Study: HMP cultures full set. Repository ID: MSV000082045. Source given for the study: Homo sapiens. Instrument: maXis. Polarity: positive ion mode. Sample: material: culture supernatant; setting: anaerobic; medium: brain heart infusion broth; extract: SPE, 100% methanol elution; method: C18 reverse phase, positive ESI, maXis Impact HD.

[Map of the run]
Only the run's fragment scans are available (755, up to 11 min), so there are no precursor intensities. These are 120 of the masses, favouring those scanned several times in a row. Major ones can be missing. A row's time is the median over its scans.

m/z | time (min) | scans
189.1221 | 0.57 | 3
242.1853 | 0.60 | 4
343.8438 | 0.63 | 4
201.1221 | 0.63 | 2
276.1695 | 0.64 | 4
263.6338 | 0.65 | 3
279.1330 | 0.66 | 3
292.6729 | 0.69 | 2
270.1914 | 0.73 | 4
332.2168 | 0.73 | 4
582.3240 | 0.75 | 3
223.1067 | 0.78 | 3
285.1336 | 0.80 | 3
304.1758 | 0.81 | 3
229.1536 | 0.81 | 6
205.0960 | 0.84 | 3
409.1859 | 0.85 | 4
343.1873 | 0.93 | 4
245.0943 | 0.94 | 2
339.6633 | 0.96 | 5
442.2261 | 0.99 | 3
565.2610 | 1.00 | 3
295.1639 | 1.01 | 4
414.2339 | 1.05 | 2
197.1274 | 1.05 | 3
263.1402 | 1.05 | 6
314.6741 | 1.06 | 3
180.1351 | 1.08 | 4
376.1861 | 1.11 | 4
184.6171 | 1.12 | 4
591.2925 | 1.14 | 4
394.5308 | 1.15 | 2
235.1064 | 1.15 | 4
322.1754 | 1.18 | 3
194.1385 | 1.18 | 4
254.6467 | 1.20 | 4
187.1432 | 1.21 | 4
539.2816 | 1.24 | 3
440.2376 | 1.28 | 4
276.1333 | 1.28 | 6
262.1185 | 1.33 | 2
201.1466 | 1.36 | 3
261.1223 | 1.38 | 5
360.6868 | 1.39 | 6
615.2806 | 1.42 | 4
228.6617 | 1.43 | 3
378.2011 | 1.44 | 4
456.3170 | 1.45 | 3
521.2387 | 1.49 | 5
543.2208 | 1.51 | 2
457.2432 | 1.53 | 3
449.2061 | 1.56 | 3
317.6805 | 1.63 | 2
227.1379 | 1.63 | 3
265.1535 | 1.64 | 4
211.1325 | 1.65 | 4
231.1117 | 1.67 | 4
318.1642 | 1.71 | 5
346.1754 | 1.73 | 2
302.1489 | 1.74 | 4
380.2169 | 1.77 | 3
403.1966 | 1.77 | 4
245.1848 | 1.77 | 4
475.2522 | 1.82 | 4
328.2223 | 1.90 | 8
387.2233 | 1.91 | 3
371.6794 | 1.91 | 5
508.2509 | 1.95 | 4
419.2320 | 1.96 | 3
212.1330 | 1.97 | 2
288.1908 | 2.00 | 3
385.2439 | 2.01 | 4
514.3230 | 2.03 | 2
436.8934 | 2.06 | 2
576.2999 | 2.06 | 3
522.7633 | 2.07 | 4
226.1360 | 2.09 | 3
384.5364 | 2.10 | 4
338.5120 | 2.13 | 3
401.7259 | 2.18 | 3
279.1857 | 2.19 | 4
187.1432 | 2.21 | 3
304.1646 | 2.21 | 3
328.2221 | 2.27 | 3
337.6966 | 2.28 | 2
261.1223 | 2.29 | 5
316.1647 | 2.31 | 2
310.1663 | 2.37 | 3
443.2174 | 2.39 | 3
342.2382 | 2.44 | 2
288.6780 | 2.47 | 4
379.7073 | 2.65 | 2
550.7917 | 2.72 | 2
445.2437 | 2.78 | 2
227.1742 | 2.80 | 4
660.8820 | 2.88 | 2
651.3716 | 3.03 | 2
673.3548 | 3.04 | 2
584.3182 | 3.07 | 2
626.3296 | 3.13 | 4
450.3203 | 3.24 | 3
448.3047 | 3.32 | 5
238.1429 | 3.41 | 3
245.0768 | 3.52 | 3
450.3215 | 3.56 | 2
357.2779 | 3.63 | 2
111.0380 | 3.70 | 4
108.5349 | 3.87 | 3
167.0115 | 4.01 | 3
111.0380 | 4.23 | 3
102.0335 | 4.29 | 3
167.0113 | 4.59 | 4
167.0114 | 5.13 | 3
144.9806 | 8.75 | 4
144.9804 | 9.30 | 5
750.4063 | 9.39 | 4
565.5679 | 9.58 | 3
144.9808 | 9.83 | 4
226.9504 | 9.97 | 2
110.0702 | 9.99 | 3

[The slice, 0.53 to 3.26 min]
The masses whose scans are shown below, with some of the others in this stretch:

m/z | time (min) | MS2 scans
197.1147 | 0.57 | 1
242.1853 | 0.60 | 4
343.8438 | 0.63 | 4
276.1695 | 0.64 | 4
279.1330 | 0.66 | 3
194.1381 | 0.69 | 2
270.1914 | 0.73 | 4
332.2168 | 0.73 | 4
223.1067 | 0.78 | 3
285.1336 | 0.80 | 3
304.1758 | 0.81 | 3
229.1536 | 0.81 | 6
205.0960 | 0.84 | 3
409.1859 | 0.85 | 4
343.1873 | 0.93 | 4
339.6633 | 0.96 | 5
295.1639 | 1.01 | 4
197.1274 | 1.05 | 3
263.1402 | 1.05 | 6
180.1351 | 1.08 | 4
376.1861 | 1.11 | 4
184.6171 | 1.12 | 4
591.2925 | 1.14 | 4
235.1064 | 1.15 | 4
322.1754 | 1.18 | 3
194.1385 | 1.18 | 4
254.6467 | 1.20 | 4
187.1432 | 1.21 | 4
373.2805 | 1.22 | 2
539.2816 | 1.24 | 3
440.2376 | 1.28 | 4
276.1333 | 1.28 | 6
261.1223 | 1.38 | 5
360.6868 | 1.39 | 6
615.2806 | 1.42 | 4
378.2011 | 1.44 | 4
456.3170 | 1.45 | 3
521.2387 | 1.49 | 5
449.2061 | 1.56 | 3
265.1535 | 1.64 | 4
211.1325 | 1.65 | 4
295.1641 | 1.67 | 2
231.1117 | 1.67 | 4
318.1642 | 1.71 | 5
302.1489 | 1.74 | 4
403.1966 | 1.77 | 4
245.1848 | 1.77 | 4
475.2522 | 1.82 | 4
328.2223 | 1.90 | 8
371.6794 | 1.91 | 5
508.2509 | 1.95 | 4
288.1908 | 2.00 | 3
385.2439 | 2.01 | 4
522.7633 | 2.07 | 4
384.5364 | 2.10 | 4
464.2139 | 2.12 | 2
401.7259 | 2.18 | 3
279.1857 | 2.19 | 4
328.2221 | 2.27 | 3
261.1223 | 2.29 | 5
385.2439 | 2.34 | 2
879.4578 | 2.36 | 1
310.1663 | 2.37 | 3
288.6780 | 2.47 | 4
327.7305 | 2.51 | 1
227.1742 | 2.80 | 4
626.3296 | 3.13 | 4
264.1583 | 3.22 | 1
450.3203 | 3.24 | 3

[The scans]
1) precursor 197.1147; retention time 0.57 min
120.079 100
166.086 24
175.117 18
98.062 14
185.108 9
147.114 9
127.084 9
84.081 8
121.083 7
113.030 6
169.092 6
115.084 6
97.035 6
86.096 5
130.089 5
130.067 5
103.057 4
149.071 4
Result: By mass alone: 86.096 C5H12N+.

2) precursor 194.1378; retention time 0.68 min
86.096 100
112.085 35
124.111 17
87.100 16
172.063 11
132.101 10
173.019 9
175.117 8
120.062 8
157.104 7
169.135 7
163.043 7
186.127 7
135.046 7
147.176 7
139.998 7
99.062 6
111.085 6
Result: By mass alone: 86.096 C5H12N+.

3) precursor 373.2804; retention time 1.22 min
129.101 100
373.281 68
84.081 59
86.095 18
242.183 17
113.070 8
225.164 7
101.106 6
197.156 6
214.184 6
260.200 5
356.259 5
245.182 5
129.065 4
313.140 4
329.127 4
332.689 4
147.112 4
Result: Ion C18H37N4O4+, likely [M+H]+ of C18H36N4O4; structure open. Estimated probability 0.85.
Ranked candidates for C18H36N4O4 [M+H]+:
- 0.21 Lys-Ile-Leu, CCC(C)C(NC(=O)C(N)CCCCN)C(=O)NC(CC(C)C)C(=O)O
- 0.19 Lys-Leu-Leu, CC(C)CC(NC(=O)C(CC(C)C)NC(=O)C(N)CCCCN)C(=O)O
- 0.08 Lys-Ile-Ile, CCC(C)C(NC(=O)C(NC(=O)C(N)CCCCN)C(C)CC)C(=O)O
- 0.05 Ile-Lys-Ile, CCC(C)C(N)C(=O)NC(CCCCN)C(=O)NC(C(=O)O)C(C)CC
- 0.03 CCCCC(NC(=O)C(N)CCCCN)C(=O)NC(CC(C)C)C(=O)O
- 0.44 other
Peak formulas, by exact mass:
- 373.281 = precursor
- 260.200 = C17H26NO+
- 129.101 = C6H13N2O+
- 129.065 = C5H9N2O2+
- 113.070 = C5H9N2O+
- 101.106 = C5H13N2+
- 86.095 = C5H12N+
- 84.081 = C5H10N+

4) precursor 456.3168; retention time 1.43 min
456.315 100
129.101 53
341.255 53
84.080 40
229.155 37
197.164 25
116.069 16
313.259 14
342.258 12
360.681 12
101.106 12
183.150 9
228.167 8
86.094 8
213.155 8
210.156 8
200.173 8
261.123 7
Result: Ion C22H42N5O5+, likely [M+H]+ of C22H41N5O5; structure open. Estimated probability 0.96.
Ranked candidates for C22H41N5O5 [M+H]+:
- 0.09 CC(C)CC(NC(=O)C(NC(=O)C(N)CCCCN)C(C)C)C(=O)N1CCCC1C(=O)O (in silico)
- 0.03 CCC(C)C(NC(=O)C(NC(=O)C(N)CCCCN)C(C)C)C(=O)N1CCCC1C(=O)O (in silico)
- 0.88 other
Peak formulas, by exact mass:
- 456.315 = precursor
- 341.255 = C17H33N4O3+
- 313.259 = C16H33N4O2+
- 229.155 = C11H21N2O3+
- 210.156 = C6H20N5O3+
- 197.164 = C11H21N2O+
- 183.150 = C10H19N2O+
- 129.101 = C6H13N2O+
- 101.106 = C5H13N2+
- 84.080 = C5H10N+

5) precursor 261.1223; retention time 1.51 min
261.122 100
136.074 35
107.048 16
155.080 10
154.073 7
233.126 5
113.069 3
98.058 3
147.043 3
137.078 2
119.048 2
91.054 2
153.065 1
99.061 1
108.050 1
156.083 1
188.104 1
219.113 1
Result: Formula C14H16N2O3, ion [M+H]+. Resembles cyclo(tyrosyl-prolyl) (O=C1C(Cc2ccc(O)cc2)N=C(O)C2CCCN12) but not peak for peak; possibly an isomer. Belongs to Carboxylic acids and derivatives.
Peak formulas, by exact mass:
- 261.122 = precursor
- 233.126 = C13H17N2O2+
- 155.080 = C7H11N2O2+
- 154.073 = C7H10N2O2+•
- 153.065 = C7H9N2O2+
- 147.043 = C9H7O2+
- 136.074 = C8H10NO+
- 119.048 = C8H7O+
- 113.069 = C5H9N2O+
- 107.048 = C7H7O+
- 91.054 = C7H7+

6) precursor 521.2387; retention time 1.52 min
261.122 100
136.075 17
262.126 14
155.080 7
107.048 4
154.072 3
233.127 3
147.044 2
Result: Composition C28H33N4O6+; not identified further. Estimated probability 1.00. Class: Carboxylic acids and derivatives.
Peak formulas, by exact mass:
- 261.122 = C14H17N2O3+
- 155.080 = C7H11N2O2+
- 136.075 = C8H10NO+
- 107.048 = C7H7O+

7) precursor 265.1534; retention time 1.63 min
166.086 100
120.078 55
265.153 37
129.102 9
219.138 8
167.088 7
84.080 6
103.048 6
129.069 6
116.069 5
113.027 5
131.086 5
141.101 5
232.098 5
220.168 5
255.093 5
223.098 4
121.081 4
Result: Ion C14H21N2O3+, likely [M+H]+ of C14H20N2O3; structure open. Estimated probability 0.94. Class: Carboxylic acids and derivatives.
Peak formulas, by exact mass:
- 265.153 = precursor
- 166.086 = C9H12NO2+
- 141.101 = C7H13N2O+
- 131.086 = C10H11+
- 129.102 = C6H13N2O+
- 129.069 = C10H9+
- 116.069 = C5H10NO2+
- 84.080 = C5H10N+

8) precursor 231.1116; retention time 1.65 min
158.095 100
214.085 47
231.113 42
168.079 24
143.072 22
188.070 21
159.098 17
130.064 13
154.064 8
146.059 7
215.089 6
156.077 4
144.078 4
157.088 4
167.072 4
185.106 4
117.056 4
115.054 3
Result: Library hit: Tetrahydroharman-3-carboxylic acid; C13H14N2O2; [M+H]+; CC1NC(C(=O)O)Cc2c1[nH]c1ccccc21. Belongs to Alkaloids and derivatives / Harmala alkaloids.
Peak formulas, by exact mass:
- 231.113 = precursor
- 214.085 = C13H12NO2+
- 188.070 = C11H10NO2+
- 185.106 = C12H13N2+
- 168.079 = C12H10N+
- 158.095 = C11H12N+
- 154.064 = C11H8N+
- 146.059 = C9H8NO+
- 143.072 = C10H9N+•
- 130.064 = C9H8N+ indolylmethyl (quinolinium)
- 115.054 = C9H7+

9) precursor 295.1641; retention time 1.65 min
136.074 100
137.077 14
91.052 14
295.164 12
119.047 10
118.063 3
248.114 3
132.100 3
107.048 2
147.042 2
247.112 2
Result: Composition C15H23N2O4+; not identified further. This scan alone may not settle the call.

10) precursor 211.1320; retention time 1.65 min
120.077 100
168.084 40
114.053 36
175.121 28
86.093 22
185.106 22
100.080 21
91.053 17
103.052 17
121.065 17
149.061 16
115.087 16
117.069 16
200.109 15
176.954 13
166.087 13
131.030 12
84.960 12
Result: Best ion formula, uncertain: C12H19O3+. This scan alone may not settle the call.

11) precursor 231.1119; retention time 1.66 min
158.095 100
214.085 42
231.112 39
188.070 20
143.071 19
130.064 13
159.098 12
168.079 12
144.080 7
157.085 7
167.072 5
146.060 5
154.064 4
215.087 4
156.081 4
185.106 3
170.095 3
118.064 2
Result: Putatively Tetrahydroharman-3-carboxylic acid (C13H14N2O2, [M+H]+): CC1NC(C(=O)O)Cc2c1[nH]c1ccccc21. (Harmala alkaloids).
Peak formulas, by exact mass:
- 231.112 = precursor
- 214.085 = C13H12NO2+
- 188.070 = C11H10NO2+
- 185.106 = C12H13N2+
- 170.095 = C12H12N+
- 168.079 = C12H10N+
- 158.095 = C11H12N+
- 156.081 = C11H10N+
- 154.064 = C11H8N+
- 146.060 = C9H8NO+
- 144.080 = C10H10N+
- 130.064 = C9H8N+ indolylmethyl (quinolinium)
- 118.064 = C8H8N+

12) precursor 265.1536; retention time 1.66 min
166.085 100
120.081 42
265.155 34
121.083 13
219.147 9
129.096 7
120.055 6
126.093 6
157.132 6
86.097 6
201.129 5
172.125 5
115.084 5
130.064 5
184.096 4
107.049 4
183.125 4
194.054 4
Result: Best ion formula, uncertain: C14H21N2O3+. Estimated probability 0.53. Class: Carboxylic acids and derivatives.
Ranked candidates for C14H20N2O3 [M+H]+:
- 0.10 Valylphenylalanine, CC(C)C(N)C(=O)NC(Cc1ccccc1)C(=O)O
- 0.90 other
Peak formulas, by exact mass:
- 265.155 = precursor
- 219.147 = C13H19N2O+
- 184.096 = C9H14NO3+
- 166.085 = C9H12NO2+
- 157.132 = C8H17N2O+
- 130.064 = C9H8N+
- 120.081 = C8H10N+
- 107.049 = C7H7O+
- 86.097 = C5H12N+

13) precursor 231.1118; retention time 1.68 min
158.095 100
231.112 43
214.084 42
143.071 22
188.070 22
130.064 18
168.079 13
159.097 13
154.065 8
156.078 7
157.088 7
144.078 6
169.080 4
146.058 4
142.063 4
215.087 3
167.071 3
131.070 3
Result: Level 2: Tetrahydroharman-3-carboxylic acid | C13H14N2O2 | [M+H]+ | CC1NC(C(=O)O)Cc2c1[nH]c1ccccc21. (Alkaloids and derivatives > Harmala alkaloids).
Peak formulas, by exact mass:
- 231.112 = precursor
- 214.084 = C13H12NO2+
- 188.070 = C11H10NO2+
- 168.079 = C12H10N+
- 158.095 = C11H12N+
- 154.065 = C11H8N+
- 130.064 = C9H8N+ indolylmethyl (quinolinium)

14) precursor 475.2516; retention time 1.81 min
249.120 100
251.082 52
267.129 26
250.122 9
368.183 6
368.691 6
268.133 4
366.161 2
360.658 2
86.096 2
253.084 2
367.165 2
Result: Composition C22H36N4NaO6+; not identified further. Estimated probability 0.95.

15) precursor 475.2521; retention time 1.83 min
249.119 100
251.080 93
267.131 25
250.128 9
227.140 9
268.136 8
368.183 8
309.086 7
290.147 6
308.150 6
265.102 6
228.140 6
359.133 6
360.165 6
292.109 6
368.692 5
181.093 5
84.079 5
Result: Composition C22H36N4NaO6+; not identified further. Estimated probability 0.95.
Peak formulas, by exact mass:
- 359.133 = C15H20N4NaO5+
- 308.150 = C16H22NO5+
- 250.128 = C10H20NO6+
- 227.140 = C14H20NaO+
- 84.079 = C5H10N+

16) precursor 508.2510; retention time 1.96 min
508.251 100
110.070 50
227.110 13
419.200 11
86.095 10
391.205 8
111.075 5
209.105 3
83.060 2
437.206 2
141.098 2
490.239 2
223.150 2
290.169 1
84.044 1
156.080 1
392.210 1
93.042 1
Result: Ion C22H34N7O7+, likely [M+H]+ of C22H33N7O7; structure open. Estimated probability 0.92. Class: Polypeptides.
Ranked candidates for C22H33N7O7 [M+H]+:
- 0.21 CCC(C)C(NC(=O)CNC(=O)C1CCC(=O)N1)C(=O)NC(Cc1cnc[nH]1)C(=O)NC(C)C(=O)O (in silico)
- 0.79 other
Peak formulas, by exact mass:
- 508.251 = precursor
- 419.200 = C19H27N6O5+
- 110.070 = C5H8N3+
- 86.095 = C5H12N+
- 83.060 = C4H7N2+

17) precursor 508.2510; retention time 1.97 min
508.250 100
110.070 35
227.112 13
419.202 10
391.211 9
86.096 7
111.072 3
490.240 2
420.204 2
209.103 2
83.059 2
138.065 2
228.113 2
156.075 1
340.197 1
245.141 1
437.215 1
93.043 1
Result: Ion C22H34N7O7+, likely [M+H]+ of C22H33N7O7; structure open. Estimated probability 0.92. Class: Polypeptides.
Ranked candidates for C22H33N7O7 [M+H]+:
- 0.21 CCC(C)C(NC(=O)CNC(=O)C1CCC(=O)N1)C(=O)NC(Cc1cnc[nH]1)C(=O)NC(C)C(=O)O (in silico)
- 0.79 other
Peak formulas, by exact mass:
- 508.250 = precursor
- 490.240 = C22H32N7O6+
- 419.202 = C19H27N6O5+
- 209.103 = C9H13N4O2+
- 156.075 = C6H10N3O2+
- 138.065 = C6H8N3O+
- 110.070 = C5H8N3+
- 86.096 = C5H12N+
- 83.059 = C4H7N2+

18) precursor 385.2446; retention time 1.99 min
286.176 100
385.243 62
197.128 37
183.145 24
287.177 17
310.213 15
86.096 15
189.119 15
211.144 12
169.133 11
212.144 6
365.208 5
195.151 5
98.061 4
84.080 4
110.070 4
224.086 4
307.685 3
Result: Ion C18H33N4O5+, likely [M+H]+ of C18H32N4O5; structure open. Estimated probability 0.96. Class: Polypeptides.
Ranked candidates for C18H32N4O5 [M+H]+:
- 0.15 CC(C)CC(NC(=O)C1CCCN1C(=O)C(N)C(C)C)C(=O)NCC(=O)O (in silico)
- 0.04 CCC(C)C(NC(=O)C1CCCN1C(=O)C(N)C(C)C)C(=O)NCC(=O)O (in silico)
- 0.81 other
Peak formulas, by exact mass:
- 385.243 = precursor
- 310.213 = C16H28N3O3+
- 286.176 = C13H24N3O4+
- 212.144 = C15H18N+
- 211.144 = C11H19N2O2+
- 197.128 = C10H17N2O2+
- 169.133 = C9H17N2O+
- 86.096 = C5H12N+

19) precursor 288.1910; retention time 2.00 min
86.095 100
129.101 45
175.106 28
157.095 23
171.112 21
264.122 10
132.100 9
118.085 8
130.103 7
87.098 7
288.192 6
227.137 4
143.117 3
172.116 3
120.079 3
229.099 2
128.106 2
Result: Ion C13H26N3O4+, likely [M+H]+ of C13H25N3O4; structure open. Estimated probability 0.99.
Ranked candidates for C13H25N3O4 [M+H]+:
- 0.10 Gly-Val-Leu, CC(C)CC(NC(=O)C(NC(=O)CN)C(C)C)C(=O)O
- 0.08 Gly-Leu-Val, CC(C)CC(NC(=O)CN)C(=O)NC(C(=O)O)C(C)C
- 0.07 Leu-Gly-Val, CC(C)CC(N)C(=O)NCC(=O)NC(C(=O)O)C(C)C
- 0.06 Gly-Ile-Val, CCC(C)C(NC(=O)CN)C(=O)NC(C(=O)O)C(C)C
- 0.05 Gly-Val-Ile, CCC(C)C(NC(=O)C(NC(=O)CN)C(C)C)C(=O)O
- 0.64 other
Peak formulas, by exact mass:
- 288.192 = precursor
- 227.137 = C11H19N2O3+
- 175.106 = C7H15N2O3+
- 171.112 = C8H15N2O2+
- 129.101 = C6H13N2O+
- 86.095 = C5H12N+

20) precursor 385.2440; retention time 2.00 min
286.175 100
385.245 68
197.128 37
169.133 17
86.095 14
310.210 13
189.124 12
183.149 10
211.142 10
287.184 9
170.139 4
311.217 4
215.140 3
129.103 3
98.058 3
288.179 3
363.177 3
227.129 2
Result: Ion C18H33N4O5+, likely [M+H]+ of C18H32N4O5; structure open. Estimated probability 0.98.
Ranked candidates for C18H32N4O5 [M+H]+:
- 0.15 CC(C)CC(NC(=O)C1CCCN1C(=O)C(N)C(C)C)C(=O)NCC(=O)O (in silico)
- 0.04 CCC(C)C(NC(=O)C1CCCN1C(=O)C(N)C(C)C)C(=O)NCC(=O)O (in silico)
- 0.81 other
Peak formulas, by exact mass:
- 385.245 = precursor
- 310.210 = C16H28N3O3+
- 286.175 = C13H24N3O4+
- 211.142 = C11H19N2O2+
- 197.128 = C10H17N2O2+
- 189.124 = C8H17N2O3+
- 183.149 = C10H19N2O+
- 169.133 = C9H17N2O+

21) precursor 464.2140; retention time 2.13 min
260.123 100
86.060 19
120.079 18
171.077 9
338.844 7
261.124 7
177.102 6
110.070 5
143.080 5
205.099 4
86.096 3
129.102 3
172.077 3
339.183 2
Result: Ion C21H30N5O7+, likely [M+H]+ of C21H29N5O7; structure open. Estimated probability 0.95. Class: Carboxylic acids and derivatives.
Ranked candidates for C21H29N5O7 [M+H]+:
- 0.22 CC(NC(=O)CNC(=O)C1CC(O)CN1C(=O)C(Cc1ccccc1)NC(=O)CN)C(=O)O (in silico)
- 0.78 other
Peak formulas, by exact mass:
- 260.123 = C10H18N3O5+
- 177.102 = C10H13N2O+
- 171.077 = C7H11N2O3+
- 143.080 = C6H11N2O2+
- 120.079 = C8H10N+
- 110.070 = C5H8N3+
- 86.060 = C4H8NO+

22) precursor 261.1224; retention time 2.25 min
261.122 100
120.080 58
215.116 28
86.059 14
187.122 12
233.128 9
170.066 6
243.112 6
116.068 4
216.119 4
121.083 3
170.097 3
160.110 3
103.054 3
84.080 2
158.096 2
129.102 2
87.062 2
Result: C14H16N2O3, [M+H]+: cyclo(-L-Phe-D-6-Hyp) or an isomer (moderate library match). O=C1C(Cc2ccccc2)NC(=O)C2(O)CCCN12 The isomer cyclo(Phe-4-Hyp) (O=C1NC(Cc2ccccc2)C(=O)N2CC(O)CC12) fits about as well. Class: Organic acids and derivatives > Carboxylic acids and derivatives.
Peak formulas, by exact mass:
- 261.122 = precursor
- 243.112 = C14H15N2O2+
- 233.128 = C13H17N2O2+
- 215.116 = C13H15N2O+
- 187.122 = C12H15N2+
- 170.097 = C12H12N+
- 120.080 = C8H10N+
- 86.059 = C4H8NO+

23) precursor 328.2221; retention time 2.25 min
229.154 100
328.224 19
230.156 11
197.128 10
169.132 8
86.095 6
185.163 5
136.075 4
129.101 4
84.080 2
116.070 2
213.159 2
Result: Ion C16H30N3O4+, likely [M+H]+ of C16H29N3O4; structure open. Estimated probability 0.97. Class: Carboxylic acids and derivatives.
Ranked candidates for C16H29N3O4 [M+H]+:
- 0.50 Diprotin B, CC(C)CC(NC(=O)C1CCCN1C(=O)C(N)C(C)C)C(=O)O
- 0.31 CCC(C)C(NC(=O)C1CCCN1C(=O)C(N)C(C)C)C(=O)O
- 0.19 other
Peak formulas, by exact mass:
- 328.224 = precursor
- 229.154 = C11H21N2O3+
- 197.128 = C10H17N2O2+
- 185.163 = C10H21N2O+
- 169.132 = C9H17N2O+
- 86.095 = C5H12N+

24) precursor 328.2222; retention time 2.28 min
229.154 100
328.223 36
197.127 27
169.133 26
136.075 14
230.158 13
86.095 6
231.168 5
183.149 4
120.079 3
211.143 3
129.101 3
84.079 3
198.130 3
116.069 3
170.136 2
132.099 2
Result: Ion C16H30N3O4+, likely [M+H]+ of C16H29N3O4; structure open. Estimated probability 1.00. Class: Carboxylic acids and derivatives.
Ranked candidates for C16H29N3O4 [M+H]+:
- 0.44 Diprotin B, CC(C)CC(NC(=O)C1CCCN1C(=O)C(N)C(C)C)C(=O)O
- 0.30 CCC(C)C(NC(=O)C1CCCN1C(=O)C(N)C(C)C)C(=O)O
- 0.26 other
Peak formulas, by exact mass:
- 328.223 = precursor
- 231.168 = C11H23N2O3+
- 229.154 = C11H21N2O3+
- 197.127 = C10H17N2O2+
- 169.133 = C9H17N2O+
- 136.075 = C8H10NO+
- 86.095 = C5H12N+

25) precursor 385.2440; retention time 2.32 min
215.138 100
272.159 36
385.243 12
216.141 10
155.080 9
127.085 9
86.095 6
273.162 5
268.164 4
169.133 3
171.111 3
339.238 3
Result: Ion C18H33N4O5+, likely [M+H]+ of C18H32N4O5; structure open. Estimated probability 0.99. Class: Polypeptides.
Ranked candidates for C18H32N4O5 [M+H]+:
- 0.11 CCC(C)C(N)C(=O)NCC(=O)N1CCCC1C(=O)NC(C(=O)O)C(C)C (in silico)
- 0.11 CC(C)CC(N)C(=O)NCC(=O)N1CCCC1C(=O)NC(C(=O)O)C(C)C (in silico)
- 0.78 other
Peak formulas, by exact mass:
- 385.243 = precursor
- 272.159 = C12H22N3O4+
- 268.164 = C13H22N3O3+
- 215.138 = C10H19N2O3+
- 155.080 = C7H11N2O2+
- 127.085 = C6H11N2O+
- 86.095 = C5H12N+

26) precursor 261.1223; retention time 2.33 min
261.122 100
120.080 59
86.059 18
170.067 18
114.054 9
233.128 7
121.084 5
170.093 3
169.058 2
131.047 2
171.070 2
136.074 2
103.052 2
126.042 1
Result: C14H16N2O3, [M+H]+: cyclo(Phe-4-Hyp) or an isomer (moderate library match). O=C1NC(Cc2ccccc2)C(=O)N2CC(O)CC12.
Peak formulas, by exact mass:
- 261.122 = precursor
- 233.128 = C13H17N2O2+
- 170.067 = C7H10N2O3+•
- 120.080 = C8H10N+
- 114.054 = C5H8NO2+

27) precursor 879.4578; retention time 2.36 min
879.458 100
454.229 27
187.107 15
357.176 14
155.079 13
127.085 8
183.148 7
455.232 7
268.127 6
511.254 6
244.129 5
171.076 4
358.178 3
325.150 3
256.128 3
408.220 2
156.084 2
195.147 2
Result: Best ion formula, uncertain: C39H63N10O13+. Estimated probability 0.68.
Peak formulas, by exact mass:
- 879.458 = precursor
- 187.107 = C8H15N2O3+
- 183.148 = C10H19N2O+
- 171.076 = C7H11N2O3+
- 127.085 = C6H11N2O+

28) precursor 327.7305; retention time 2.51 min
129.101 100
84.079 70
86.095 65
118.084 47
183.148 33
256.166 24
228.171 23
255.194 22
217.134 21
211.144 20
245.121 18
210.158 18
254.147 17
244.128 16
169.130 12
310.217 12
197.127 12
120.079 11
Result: By mass alone: 86.095 C5H12N+, 84.079 C5H10N+.

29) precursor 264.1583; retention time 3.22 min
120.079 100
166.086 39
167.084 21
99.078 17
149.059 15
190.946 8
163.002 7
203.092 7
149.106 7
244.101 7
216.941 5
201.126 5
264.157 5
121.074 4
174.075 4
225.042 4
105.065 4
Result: Ion C15H22NO3+, likely [M+H]+ of C15H21NO3; structure open. Estimated probability 0.95. Class: Carboxylic acids and derivatives.
Ranked candidates for C15H21NO3 [M+H]+:
- 0.27 Phe-C6:0, CCCCCC(=O)NC(Cc1ccccc1)C(=O)O
- 0.07 2-(4-methylpentanoylamino)-3-phenylpropanoic acid, CC(C)CCC(=O)NC(Cc1ccccc1)C(=O)O
- 0.66 other
Peak formulas, by exact mass:
- 264.157 = precursor
- 201.126 = C14H17O+
- 166.086 = C9H12NO2+
- 149.059 = C9H9O2+

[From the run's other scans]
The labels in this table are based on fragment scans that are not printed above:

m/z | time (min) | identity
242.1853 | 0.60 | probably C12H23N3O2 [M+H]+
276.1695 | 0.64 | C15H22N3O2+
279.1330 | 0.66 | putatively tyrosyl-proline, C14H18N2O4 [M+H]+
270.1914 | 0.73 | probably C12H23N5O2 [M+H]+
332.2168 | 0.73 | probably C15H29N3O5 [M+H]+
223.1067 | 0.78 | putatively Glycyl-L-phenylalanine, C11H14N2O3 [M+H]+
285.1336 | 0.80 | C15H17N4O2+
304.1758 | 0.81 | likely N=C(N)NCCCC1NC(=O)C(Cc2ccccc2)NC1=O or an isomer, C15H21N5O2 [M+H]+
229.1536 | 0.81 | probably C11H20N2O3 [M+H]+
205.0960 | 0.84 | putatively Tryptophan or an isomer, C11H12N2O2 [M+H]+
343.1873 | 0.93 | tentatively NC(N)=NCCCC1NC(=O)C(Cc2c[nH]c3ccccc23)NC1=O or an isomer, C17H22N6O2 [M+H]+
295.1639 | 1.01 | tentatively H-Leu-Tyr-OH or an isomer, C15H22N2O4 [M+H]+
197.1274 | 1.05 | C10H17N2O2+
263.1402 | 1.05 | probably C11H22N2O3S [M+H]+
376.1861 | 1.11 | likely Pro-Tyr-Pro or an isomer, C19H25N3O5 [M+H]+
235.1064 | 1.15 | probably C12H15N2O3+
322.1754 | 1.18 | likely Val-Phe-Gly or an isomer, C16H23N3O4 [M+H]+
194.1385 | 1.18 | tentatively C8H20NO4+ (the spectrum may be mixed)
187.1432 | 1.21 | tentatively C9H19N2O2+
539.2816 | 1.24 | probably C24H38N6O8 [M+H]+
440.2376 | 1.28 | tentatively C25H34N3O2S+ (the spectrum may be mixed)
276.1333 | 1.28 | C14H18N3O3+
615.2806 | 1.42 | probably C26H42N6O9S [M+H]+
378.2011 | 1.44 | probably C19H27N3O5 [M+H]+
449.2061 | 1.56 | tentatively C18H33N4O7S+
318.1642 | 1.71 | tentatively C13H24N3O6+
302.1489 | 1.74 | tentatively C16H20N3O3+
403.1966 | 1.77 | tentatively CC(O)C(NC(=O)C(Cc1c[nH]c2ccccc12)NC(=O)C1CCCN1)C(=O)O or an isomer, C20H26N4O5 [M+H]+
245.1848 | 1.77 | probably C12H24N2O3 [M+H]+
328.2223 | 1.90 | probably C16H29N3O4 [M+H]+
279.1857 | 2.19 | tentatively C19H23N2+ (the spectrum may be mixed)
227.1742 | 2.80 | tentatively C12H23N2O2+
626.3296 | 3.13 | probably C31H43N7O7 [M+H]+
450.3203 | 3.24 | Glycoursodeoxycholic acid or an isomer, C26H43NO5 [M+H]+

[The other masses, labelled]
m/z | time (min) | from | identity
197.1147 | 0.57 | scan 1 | not assigned
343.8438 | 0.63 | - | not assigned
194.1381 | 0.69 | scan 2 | not assigned
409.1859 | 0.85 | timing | probably [2M+H]+ of the molecule that gives 205.0960 (putatively Tryptophan or an isomer)
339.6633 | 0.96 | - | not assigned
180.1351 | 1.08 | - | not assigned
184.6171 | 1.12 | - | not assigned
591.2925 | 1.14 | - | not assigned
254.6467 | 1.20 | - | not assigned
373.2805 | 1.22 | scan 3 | probably C18H36N4O4 [M+H]+
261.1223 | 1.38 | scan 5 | tentatively cyclo(tyrosyl-prolyl) or an isomer, C14H16N2O3 [M+H]+
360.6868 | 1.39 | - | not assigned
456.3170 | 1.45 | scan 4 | probably C22H41N5O5 [M+H]+
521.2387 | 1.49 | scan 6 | C28H33N4O6+
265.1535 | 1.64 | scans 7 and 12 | probably C14H20N2O3 [M+H]+
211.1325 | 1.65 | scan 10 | tentatively C12H19O3+
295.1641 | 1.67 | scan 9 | probably C15H23N2O4+
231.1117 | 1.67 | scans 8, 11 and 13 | putatively Tetrahydroharman-3-carboxylic acid, C13H14N2O2 [M+H]+
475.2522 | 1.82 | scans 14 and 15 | C22H36N4NaO6+
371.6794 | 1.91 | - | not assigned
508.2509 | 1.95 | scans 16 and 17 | probably C22H33N7O7 [M+H]+
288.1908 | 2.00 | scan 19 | probably C13H25N3O4 [M+H]+
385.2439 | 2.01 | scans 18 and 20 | probably C18H32N4O5 [M+H]+
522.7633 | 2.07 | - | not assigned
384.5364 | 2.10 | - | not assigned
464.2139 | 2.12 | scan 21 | probably C21H29N5O7 [M+H]+
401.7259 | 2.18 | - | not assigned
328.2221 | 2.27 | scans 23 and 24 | probably C16H29N3O4 [M+H]+
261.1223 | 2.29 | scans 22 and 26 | tentatively cyclo(-L-Phe-D-6-Hyp) or an isomer, C14H16N2O3 [M+H]+
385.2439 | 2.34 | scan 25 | probably C18H32N4O5 [M+H]+
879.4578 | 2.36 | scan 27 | tentatively C39H63N10O13+
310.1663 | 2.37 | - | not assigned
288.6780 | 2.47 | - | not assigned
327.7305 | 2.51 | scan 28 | not assigned
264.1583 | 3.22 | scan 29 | probably C15H21NO3 [M+H]+

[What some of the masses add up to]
- At 0.84 min, 2 masses probably come from one molecule, putatively Tryptophan or an isomer (C11H12N2O2): 205.0960 [M+H]+ and 409.1859 [2M+H]+.